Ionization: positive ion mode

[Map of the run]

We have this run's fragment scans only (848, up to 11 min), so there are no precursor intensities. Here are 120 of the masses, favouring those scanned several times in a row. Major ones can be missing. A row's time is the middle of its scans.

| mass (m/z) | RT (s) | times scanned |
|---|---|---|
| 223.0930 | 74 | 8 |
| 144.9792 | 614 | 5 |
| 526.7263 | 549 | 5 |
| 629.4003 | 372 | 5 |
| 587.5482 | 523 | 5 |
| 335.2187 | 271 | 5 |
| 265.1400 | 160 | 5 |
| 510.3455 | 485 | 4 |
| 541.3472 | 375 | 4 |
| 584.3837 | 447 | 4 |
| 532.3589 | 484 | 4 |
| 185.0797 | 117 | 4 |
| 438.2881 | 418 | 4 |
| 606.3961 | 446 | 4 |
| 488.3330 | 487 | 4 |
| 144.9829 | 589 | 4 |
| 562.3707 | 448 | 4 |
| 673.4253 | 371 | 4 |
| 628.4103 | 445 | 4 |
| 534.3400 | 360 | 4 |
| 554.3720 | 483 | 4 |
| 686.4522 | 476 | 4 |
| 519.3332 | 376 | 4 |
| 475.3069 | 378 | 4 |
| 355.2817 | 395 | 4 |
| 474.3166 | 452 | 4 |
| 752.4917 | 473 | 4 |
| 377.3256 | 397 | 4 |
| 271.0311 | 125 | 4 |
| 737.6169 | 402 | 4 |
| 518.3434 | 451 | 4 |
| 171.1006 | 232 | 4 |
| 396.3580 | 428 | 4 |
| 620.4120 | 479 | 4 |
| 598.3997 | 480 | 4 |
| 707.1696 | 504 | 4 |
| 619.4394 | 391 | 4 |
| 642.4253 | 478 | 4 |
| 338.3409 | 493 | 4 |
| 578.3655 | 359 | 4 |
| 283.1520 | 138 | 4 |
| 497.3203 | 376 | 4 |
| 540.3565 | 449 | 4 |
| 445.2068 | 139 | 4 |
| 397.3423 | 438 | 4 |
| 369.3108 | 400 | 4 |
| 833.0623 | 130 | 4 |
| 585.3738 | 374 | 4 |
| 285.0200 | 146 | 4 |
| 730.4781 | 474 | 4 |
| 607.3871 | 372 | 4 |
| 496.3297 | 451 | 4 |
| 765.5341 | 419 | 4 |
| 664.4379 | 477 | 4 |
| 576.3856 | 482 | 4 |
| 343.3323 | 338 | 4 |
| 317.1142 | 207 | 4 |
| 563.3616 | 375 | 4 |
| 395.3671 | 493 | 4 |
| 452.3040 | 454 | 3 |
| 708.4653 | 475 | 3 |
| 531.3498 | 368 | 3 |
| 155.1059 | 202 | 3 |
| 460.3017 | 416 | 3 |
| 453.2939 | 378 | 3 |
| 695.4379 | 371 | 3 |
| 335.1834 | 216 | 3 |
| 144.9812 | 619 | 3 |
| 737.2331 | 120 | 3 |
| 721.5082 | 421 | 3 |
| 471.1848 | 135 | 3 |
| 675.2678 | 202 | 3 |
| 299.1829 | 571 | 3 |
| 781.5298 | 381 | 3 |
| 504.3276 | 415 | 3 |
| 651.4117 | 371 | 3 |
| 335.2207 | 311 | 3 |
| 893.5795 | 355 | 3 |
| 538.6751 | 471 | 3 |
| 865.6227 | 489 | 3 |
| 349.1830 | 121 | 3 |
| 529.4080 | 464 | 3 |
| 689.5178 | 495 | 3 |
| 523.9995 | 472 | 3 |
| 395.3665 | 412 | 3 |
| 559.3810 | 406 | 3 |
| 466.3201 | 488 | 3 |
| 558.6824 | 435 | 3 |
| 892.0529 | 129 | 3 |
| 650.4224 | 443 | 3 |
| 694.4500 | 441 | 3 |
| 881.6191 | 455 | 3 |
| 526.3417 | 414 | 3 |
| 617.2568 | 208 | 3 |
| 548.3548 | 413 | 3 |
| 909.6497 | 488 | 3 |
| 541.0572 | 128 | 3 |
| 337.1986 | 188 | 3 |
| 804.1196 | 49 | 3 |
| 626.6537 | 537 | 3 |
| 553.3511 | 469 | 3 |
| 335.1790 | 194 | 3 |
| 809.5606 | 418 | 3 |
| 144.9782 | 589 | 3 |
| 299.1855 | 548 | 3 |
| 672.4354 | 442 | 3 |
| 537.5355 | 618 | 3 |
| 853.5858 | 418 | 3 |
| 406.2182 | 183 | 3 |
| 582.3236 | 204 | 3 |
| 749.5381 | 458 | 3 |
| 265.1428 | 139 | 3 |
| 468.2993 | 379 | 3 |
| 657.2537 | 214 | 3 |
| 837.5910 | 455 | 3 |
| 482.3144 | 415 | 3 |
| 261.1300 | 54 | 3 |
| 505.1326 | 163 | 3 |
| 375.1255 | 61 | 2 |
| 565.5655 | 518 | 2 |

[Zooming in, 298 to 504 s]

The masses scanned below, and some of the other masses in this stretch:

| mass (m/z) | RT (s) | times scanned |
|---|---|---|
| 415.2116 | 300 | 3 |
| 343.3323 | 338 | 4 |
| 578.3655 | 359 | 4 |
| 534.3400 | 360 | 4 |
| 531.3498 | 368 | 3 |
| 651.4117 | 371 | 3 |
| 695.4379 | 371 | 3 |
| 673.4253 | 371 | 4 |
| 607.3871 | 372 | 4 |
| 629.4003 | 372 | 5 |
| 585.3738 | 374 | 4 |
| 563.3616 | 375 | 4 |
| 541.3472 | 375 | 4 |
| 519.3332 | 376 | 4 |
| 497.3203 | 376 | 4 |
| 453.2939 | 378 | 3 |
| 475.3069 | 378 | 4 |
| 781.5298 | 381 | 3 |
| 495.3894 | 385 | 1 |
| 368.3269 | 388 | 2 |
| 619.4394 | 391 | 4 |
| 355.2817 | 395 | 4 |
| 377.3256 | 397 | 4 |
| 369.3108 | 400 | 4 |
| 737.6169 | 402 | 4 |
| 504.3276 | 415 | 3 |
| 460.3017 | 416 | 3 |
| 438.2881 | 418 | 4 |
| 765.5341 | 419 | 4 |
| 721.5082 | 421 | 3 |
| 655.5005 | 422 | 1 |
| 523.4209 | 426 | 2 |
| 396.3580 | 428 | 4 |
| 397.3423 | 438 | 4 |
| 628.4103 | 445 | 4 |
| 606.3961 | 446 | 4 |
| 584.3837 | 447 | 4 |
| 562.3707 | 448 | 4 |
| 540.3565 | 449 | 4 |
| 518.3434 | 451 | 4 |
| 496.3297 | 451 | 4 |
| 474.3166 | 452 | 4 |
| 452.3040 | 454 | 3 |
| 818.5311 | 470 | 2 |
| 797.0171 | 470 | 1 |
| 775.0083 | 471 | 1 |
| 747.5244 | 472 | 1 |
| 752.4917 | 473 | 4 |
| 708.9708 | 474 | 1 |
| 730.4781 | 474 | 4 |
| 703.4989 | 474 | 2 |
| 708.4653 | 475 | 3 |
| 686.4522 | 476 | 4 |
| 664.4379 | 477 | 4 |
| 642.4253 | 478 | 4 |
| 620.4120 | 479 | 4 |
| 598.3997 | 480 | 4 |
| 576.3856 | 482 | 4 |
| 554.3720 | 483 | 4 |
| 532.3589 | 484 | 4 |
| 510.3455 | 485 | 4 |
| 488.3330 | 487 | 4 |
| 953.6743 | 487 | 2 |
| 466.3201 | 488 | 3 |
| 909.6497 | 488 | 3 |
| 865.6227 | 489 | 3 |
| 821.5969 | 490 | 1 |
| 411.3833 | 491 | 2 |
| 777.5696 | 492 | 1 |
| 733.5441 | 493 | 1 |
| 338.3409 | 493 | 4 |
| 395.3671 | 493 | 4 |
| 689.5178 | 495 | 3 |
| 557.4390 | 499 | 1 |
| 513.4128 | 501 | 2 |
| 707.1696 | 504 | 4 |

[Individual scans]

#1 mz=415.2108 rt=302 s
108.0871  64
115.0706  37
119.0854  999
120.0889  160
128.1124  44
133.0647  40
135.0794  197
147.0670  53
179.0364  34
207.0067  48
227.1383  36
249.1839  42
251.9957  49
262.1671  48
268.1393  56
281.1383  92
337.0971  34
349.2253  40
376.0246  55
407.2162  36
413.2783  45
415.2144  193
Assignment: The ion is C24H31O6+. (p = 0.97).
Peak formulas, by exact mass: 119.0854 = C9H11+; 135.0794 = C9H11O+; 249.1839 = C16H25O2+; 281.1383 = C15H21O5+; 415.2144 = C24H31O6+ precursor

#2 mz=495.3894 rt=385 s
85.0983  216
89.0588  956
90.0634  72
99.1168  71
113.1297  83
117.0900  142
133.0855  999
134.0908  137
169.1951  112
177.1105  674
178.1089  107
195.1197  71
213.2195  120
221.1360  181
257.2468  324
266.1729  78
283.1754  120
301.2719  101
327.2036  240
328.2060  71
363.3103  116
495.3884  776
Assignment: Likely formula C26H54O8 ([M+H]+, ion C26H55O8+). (p = 0.95).
Peak formulas, by exact mass: 89.0588 = C4H9O2+; 99.1168 = C7H15+; 117.0900 = C6H13O2+; 133.0855 = C6H13O3+; 169.1951 = C12H25+; 257.2468 = C16H33O2+; 283.1754 = C12H27O7+; 301.2719 = C18H37O3+; 363.3103 = C20H43O5+; 495.3884 = C26H55O8+ precursor
Candidates for C26H54O8 [M+H]+, with the chance of each: Dodecylheptaglycol, CCCCCCCCCCCCOCCOCCOCCOCCOCCOCCOCCO, p=0.48; none of these, p=0.52

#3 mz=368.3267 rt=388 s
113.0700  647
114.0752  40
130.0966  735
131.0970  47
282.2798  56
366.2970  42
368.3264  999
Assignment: Likely formula C21H41N3O2 ([M+H]+, ion C21H42N3O2+). (p = 0.93).
Peak formulas, by exact mass: 113.0700 = C5H9N2O+; 130.0966 = C5H12N3O+; 282.2798 = C18H36NO+ loss of C3H6N2O; 368.3264 = C21H42N3O2+ precursor
Candidates for C21H41N3O2 [M+H]+, with the chance of each: CCCCCCCCCCCCCCCC(=O)NCCN1CCNC1=O (in silico), p=0.24; none of these, p=0.76

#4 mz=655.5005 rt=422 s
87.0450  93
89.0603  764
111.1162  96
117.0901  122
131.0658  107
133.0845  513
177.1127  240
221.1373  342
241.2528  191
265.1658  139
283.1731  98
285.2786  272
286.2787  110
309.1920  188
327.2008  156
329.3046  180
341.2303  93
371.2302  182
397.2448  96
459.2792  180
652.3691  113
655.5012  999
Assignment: Likely formula C34H70O11 ([M+H]+, ion C34H71O11+). (p = 0.90). Class: Organooxygen compounds.
Peak formulas, by exact mass: 89.0603 = C4H9O2+; 111.1162 = C8H15+; 117.0901 = C6H13O2+; 177.1127 = C8H17O4+; 221.1373 = C10H21O5+; 241.2528 = C16H33O+; 285.2786 = C18H37O2+; 327.2008 = C14H31O8+; 329.3046 = C20H41O3+; 341.2303 = C19H33O5+; 459.2792 = C20H43O11+; 655.5012 = C34H71O11+ precursor
Candidates for C34H70O11 [M+H]+, with the chance of each: CCCCCCCCCCCCCCOCCOCCOCCOCCOCCOCCOCCOCCOCCOCCO, p=0.47; none of these, p=0.53

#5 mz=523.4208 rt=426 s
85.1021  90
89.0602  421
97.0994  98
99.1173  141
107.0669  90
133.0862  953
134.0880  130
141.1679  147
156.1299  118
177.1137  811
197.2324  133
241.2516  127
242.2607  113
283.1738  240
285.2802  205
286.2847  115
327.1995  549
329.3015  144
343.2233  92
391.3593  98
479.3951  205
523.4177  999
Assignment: Likely formula C28H58O8 ([M+H]+, ion C28H59O8+). (p = 0.90).
Peak formulas, by exact mass: 99.1173 = C7H15+; 241.2516 = C16H33O+; 283.1738 = C12H27O7+; 327.1995 = C14H31O8+; 479.3951 = C26H55O7+ loss of C2H4O; 523.4177 = C28H59O8+ precursor
Candidates for C28H58O8 [M+H]+, with the chance of each: CCCCCCCCCCCCCCOCCOCCOCCOCCOCCOCCOCCO, p=0.45; none of these, p=0.55

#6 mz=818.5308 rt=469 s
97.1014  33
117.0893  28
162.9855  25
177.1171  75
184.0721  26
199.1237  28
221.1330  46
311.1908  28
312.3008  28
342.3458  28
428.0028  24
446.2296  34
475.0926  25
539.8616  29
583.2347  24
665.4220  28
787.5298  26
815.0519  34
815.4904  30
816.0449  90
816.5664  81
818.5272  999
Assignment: Ion formula probably C46H77NO9P+. A better scan would help confirm this.

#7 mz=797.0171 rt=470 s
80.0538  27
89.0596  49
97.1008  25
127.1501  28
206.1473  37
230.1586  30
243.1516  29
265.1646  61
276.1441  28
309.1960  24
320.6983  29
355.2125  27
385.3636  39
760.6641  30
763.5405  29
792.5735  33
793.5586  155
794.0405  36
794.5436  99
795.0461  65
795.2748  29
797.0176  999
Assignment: By mass alone: 97.1008 C7H13+, 89.0596 C4H9O2+. No formula scored well. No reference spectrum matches.

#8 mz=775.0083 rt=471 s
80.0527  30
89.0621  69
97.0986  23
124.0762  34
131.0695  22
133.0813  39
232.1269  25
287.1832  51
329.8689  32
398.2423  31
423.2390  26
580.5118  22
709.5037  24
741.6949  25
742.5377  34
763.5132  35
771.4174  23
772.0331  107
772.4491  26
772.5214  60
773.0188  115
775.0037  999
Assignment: By mass alone: 124.0762 C7H10NO+. No formula scored well. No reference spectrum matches.

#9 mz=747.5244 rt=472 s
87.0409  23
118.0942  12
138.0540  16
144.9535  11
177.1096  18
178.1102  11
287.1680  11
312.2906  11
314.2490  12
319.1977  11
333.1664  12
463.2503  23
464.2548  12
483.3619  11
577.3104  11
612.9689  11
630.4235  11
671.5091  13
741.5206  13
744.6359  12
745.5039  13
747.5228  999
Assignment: Ion formula probably C38H76NaO12+. A better scan would help confirm this.

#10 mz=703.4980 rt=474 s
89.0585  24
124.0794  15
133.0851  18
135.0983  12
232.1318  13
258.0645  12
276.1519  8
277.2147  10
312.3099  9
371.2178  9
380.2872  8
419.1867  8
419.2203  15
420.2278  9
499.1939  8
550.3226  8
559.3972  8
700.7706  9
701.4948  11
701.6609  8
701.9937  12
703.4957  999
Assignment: Ion formula probably C36H72NaO11+. A better scan would help confirm this.

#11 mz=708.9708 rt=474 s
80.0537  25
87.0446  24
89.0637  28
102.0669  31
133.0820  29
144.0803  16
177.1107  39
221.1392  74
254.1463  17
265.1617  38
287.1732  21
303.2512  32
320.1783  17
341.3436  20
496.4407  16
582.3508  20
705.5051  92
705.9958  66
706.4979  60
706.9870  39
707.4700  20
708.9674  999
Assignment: By mass alone: 144.0803 C10H10N+, 87.0446 C4H7O2+. No formula scored well. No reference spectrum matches.

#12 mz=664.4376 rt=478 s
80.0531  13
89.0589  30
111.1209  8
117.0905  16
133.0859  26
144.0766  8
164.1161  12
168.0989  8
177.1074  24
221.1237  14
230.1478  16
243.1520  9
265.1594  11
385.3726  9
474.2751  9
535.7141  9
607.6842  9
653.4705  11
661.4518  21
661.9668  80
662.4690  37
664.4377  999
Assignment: By mass alone: 144.0766 C5H10N3O2+, 133.0859 C6H13O3+, 89.0589 C4H9O2+. No formula scored well. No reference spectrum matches.

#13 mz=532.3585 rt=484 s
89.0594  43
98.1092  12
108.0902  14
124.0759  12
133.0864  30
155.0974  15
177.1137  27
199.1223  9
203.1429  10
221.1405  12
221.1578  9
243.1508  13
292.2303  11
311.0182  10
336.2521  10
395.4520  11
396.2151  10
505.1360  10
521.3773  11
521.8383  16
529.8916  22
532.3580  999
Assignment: By mass alone: 133.0864 C6H13O3+, 124.0759 C7H10NO+, 89.0594 C4H9O2+. No formula scored well. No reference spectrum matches.

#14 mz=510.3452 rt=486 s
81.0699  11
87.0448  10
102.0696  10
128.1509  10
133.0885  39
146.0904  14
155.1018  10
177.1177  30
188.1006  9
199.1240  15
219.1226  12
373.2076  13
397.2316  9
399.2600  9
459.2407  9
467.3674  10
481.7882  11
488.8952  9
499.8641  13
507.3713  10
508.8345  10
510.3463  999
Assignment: Ion formula probably C25H54NO5P2+. A better scan would help confirm this.

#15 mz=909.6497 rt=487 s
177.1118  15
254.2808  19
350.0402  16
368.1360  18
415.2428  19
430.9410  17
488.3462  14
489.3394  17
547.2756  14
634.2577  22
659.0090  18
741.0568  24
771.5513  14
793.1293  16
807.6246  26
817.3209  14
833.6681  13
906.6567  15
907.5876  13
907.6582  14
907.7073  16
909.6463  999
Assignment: Ion formula probably C46H94NaO15+. Another ion of the same compound would help confirm this.

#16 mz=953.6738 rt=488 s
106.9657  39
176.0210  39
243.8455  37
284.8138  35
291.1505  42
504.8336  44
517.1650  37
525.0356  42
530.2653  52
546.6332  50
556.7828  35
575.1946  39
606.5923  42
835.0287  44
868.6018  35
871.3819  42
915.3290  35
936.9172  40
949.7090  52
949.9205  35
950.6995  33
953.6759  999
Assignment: Ion formula probably C48H98NaO16+. Another ion of the same compound would help confirm this.

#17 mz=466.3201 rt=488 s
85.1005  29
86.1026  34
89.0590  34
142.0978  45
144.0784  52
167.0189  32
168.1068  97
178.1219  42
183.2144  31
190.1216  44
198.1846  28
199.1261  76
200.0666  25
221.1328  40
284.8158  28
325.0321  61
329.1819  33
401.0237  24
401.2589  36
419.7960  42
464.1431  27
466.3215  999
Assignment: By mass alone: 89.0590 C4H9O2+, 85.1005 C6H13+. No formula scored well. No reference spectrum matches.

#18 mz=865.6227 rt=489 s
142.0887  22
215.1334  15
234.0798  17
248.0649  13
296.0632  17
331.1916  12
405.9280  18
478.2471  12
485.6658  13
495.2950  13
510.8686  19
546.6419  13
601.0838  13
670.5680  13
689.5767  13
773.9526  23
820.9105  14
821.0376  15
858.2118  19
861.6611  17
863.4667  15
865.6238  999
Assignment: Ion formula probably C44H90NaO14+. Another ion of the same compound would help confirm this.

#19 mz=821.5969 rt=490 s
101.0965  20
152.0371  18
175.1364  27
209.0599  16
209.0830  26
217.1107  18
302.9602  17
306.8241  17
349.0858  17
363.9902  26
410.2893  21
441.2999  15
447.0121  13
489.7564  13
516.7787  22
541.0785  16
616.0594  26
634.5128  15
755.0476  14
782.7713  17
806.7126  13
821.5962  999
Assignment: Ion formula probably C42H86NaO13+. Another ion of the same compound would help confirm this.

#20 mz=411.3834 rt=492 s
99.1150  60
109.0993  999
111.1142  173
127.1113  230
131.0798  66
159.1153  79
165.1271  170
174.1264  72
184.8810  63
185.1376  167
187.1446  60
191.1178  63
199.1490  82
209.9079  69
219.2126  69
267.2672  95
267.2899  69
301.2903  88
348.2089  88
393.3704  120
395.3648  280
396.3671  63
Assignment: Ion formula probably C26H51O3+. Much of the strong signal is not assigned to this ion.

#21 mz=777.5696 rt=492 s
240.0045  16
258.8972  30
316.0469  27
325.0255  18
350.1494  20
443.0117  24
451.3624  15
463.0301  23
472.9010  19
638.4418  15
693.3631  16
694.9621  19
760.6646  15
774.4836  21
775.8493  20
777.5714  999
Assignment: Ion formula probably C40H82NaO12+. Another ion of the same compound would help confirm this.

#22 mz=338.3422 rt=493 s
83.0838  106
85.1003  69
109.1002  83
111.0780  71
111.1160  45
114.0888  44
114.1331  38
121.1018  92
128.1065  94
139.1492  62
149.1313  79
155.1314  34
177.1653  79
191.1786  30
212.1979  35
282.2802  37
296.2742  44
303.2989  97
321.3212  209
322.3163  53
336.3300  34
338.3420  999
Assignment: Ion formula probably C22H44NO+.

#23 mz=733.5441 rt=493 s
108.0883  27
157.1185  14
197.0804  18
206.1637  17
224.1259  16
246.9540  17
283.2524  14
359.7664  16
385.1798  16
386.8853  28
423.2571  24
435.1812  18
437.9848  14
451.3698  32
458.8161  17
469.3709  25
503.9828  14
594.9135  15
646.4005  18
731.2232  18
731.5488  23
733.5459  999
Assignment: Ion formula probably C38H78NaO11+. Another ion of the same compound would help confirm this.

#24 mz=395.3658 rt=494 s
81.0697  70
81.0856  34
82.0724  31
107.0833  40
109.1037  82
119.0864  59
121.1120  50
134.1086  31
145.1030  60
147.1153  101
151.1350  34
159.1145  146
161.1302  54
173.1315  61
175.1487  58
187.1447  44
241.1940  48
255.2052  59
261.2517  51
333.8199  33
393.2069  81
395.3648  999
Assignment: The ion is C29H47+. A better scan would help confirm this.

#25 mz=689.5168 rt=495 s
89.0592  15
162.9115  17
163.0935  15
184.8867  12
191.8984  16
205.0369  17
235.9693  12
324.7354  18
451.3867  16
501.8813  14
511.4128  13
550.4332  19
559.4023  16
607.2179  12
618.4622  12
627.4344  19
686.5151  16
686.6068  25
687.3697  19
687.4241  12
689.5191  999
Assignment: Ion formula probably C36H74NaO10+. Another ion of the same compound would help confirm this.

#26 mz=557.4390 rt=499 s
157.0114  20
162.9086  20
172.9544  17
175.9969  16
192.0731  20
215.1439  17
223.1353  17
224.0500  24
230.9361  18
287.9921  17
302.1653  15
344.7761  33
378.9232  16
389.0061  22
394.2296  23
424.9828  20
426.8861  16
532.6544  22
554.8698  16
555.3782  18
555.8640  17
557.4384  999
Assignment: Ion formula probably C30H62NaO7+. Another ion of the same compound would help confirm this.

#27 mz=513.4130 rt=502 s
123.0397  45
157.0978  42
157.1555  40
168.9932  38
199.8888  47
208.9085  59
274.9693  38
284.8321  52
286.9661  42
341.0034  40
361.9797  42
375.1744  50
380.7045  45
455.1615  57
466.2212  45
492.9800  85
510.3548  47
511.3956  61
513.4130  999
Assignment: Ion formula probably C28H58NaO6+. Another ion of the same compound would help confirm this.

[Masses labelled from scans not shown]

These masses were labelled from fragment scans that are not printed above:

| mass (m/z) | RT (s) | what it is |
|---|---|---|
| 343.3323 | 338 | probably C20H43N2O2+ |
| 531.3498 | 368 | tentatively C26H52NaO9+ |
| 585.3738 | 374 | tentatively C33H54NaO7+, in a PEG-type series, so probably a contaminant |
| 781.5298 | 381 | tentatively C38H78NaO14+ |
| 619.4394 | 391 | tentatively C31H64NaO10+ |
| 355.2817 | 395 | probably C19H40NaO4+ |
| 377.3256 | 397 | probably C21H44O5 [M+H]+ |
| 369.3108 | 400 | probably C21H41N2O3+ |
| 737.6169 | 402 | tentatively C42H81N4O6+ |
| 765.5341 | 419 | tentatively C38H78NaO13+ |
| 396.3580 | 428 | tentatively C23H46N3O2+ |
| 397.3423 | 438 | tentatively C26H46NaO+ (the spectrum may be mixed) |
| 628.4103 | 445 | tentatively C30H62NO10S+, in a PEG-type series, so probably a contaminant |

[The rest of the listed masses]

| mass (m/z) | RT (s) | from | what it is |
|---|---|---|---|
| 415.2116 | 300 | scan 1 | C24H31O6+ |
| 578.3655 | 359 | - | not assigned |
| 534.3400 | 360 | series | probably an ethoxylated polymer, one of a series 44.026 Da apart in neutral mass |
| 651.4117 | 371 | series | probably an ethoxylated polymer, one of a series 44.026 Da apart in neutral mass |
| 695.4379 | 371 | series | probably an ethoxylated polymer, one of a series 44.026 Da apart in neutral mass |
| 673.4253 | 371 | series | probably an ethoxylated polymer, one of a series 44.026 Da apart in neutral mass |
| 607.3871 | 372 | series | probably an ethoxylated polymer, one of a series 44.026 Da apart in neutral mass |
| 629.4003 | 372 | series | probably an ethoxylated polymer, one of a series 44.026 Da apart in neutral mass |
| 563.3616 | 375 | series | probably an ethoxylated polymer, one of a series 44.026 Da apart in neutral mass |
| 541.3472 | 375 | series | probably an ethoxylated polymer, one of a series 44.026 Da apart in neutral mass |
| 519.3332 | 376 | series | probably an ethoxylated polymer, one of a series 44.026 Da apart in neutral mass |
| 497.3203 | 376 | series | probably an ethoxylated polymer, one of a series 44.026 Da apart in neutral mass |
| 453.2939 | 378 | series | probably an ethoxylated polymer, one of a series 44.026 Da apart in neutral mass |
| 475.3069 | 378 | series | probably an ethoxylated polymer, one of a series 44.026 Da apart in neutral mass |
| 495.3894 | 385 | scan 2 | probably C26H54O8 [M+H]+, in a PEG-type series, so probably a contaminant |
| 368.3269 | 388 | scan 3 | probably C21H41N3O2 [M+H]+ |
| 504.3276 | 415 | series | probably an ethoxylated polymer, one of a series 44.026 Da apart in neutral mass |
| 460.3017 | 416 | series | probably an ethoxylated polymer, one of a series 44.026 Da apart in neutral mass |
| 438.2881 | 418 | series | probably an ethoxylated polymer, one of a series 44.026 Da apart in neutral mass |
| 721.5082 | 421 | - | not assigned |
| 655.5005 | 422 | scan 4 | probably C34H70O11 [M+H]+, in a PEG-type series, so probably a contaminant |
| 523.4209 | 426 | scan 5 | probably C28H58O8 [M+H]+, in a PEG-type series, so probably a contaminant |
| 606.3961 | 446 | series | probably an ethoxylated polymer, one of a series 44.026 Da apart in neutral mass |
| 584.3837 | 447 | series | probably an ethoxylated polymer, one of a series 44.026 Da apart in neutral mass |
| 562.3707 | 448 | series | probably an ethoxylated polymer, one of a series 44.026 Da apart in neutral mass |
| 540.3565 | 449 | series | probably an ethoxylated polymer, one of a series 44.026 Da apart in neutral mass |
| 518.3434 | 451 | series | probably an ethoxylated polymer, one of a series 44.026 Da apart in neutral mass |
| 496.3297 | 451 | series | probably an ethoxylated polymer, one of a series 44.026 Da apart in neutral mass |
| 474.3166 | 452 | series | probably an ethoxylated polymer, one of a series 44.026 Da apart in neutral mass |
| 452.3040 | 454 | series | probably an ethoxylated polymer, one of a series 44.026 Da apart in neutral mass |
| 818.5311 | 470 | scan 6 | tentatively C46H77NO9P+, in a PEG-type series, so probably a contaminant |
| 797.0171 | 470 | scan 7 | not assigned |
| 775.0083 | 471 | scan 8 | not assigned |
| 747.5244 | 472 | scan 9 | tentatively C38H76NaO12+ |
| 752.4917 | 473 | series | probably an ethoxylated polymer, one of a series 44.026 Da apart in neutral mass |
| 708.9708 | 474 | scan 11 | not assigned |
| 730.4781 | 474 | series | probably an ethoxylated polymer, one of a series 44.026 Da apart in neutral mass |
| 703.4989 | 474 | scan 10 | tentatively C36H72NaO11+ |
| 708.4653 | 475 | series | probably an ethoxylated polymer, one of a series 44.026 Da apart in neutral mass |
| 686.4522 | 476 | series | probably an ethoxylated polymer, one of a series 44.026 Da apart in neutral mass |
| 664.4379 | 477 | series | probably an ethoxylated polymer, one of a series 44.026 Da apart in neutral mass |
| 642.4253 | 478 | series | probably an ethoxylated polymer, one of a series 44.026 Da apart in neutral mass |
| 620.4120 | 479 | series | probably an ethoxylated polymer, one of a series 44.026 Da apart in neutral mass |
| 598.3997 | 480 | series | probably an ethoxylated polymer, one of a series 44.026 Da apart in neutral mass |
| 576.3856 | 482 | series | probably an ethoxylated polymer, one of a series 44.026 Da apart in neutral mass |
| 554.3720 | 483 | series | probably an ethoxylated polymer, one of a series 44.026 Da apart in neutral mass |
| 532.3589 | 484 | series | probably an ethoxylated polymer, one of a series 44.026 Da apart in neutral mass |
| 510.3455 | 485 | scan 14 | tentatively C25H54NO5P2+, in a PEG-type series, so probably a contaminant |
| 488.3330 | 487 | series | probably an ethoxylated polymer, one of a series 44.026 Da apart in neutral mass |
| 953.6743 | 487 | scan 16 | tentatively C48H98NaO16+ |
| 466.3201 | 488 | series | probably an ethoxylated polymer, one of a series 44.026 Da apart in neutral mass |
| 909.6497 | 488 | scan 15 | tentatively C46H94NaO15+ |
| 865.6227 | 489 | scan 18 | tentatively C44H90NaO14+ |
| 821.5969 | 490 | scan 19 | tentatively C42H86NaO13+ |
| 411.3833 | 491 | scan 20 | tentatively C26H51O3+ (the spectrum may be mixed) |
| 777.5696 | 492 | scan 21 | tentatively C40H82NaO12+ |
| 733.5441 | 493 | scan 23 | tentatively C38H78NaO11+ |
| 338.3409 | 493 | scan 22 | tentatively C22H44NO+ |
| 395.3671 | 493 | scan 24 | probably C29H47+ |
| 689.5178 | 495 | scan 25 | tentatively C36H74NaO10+ |
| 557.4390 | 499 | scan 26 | tentatively C30H62NaO7+ |
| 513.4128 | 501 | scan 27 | tentatively C28H58NaO6+ |
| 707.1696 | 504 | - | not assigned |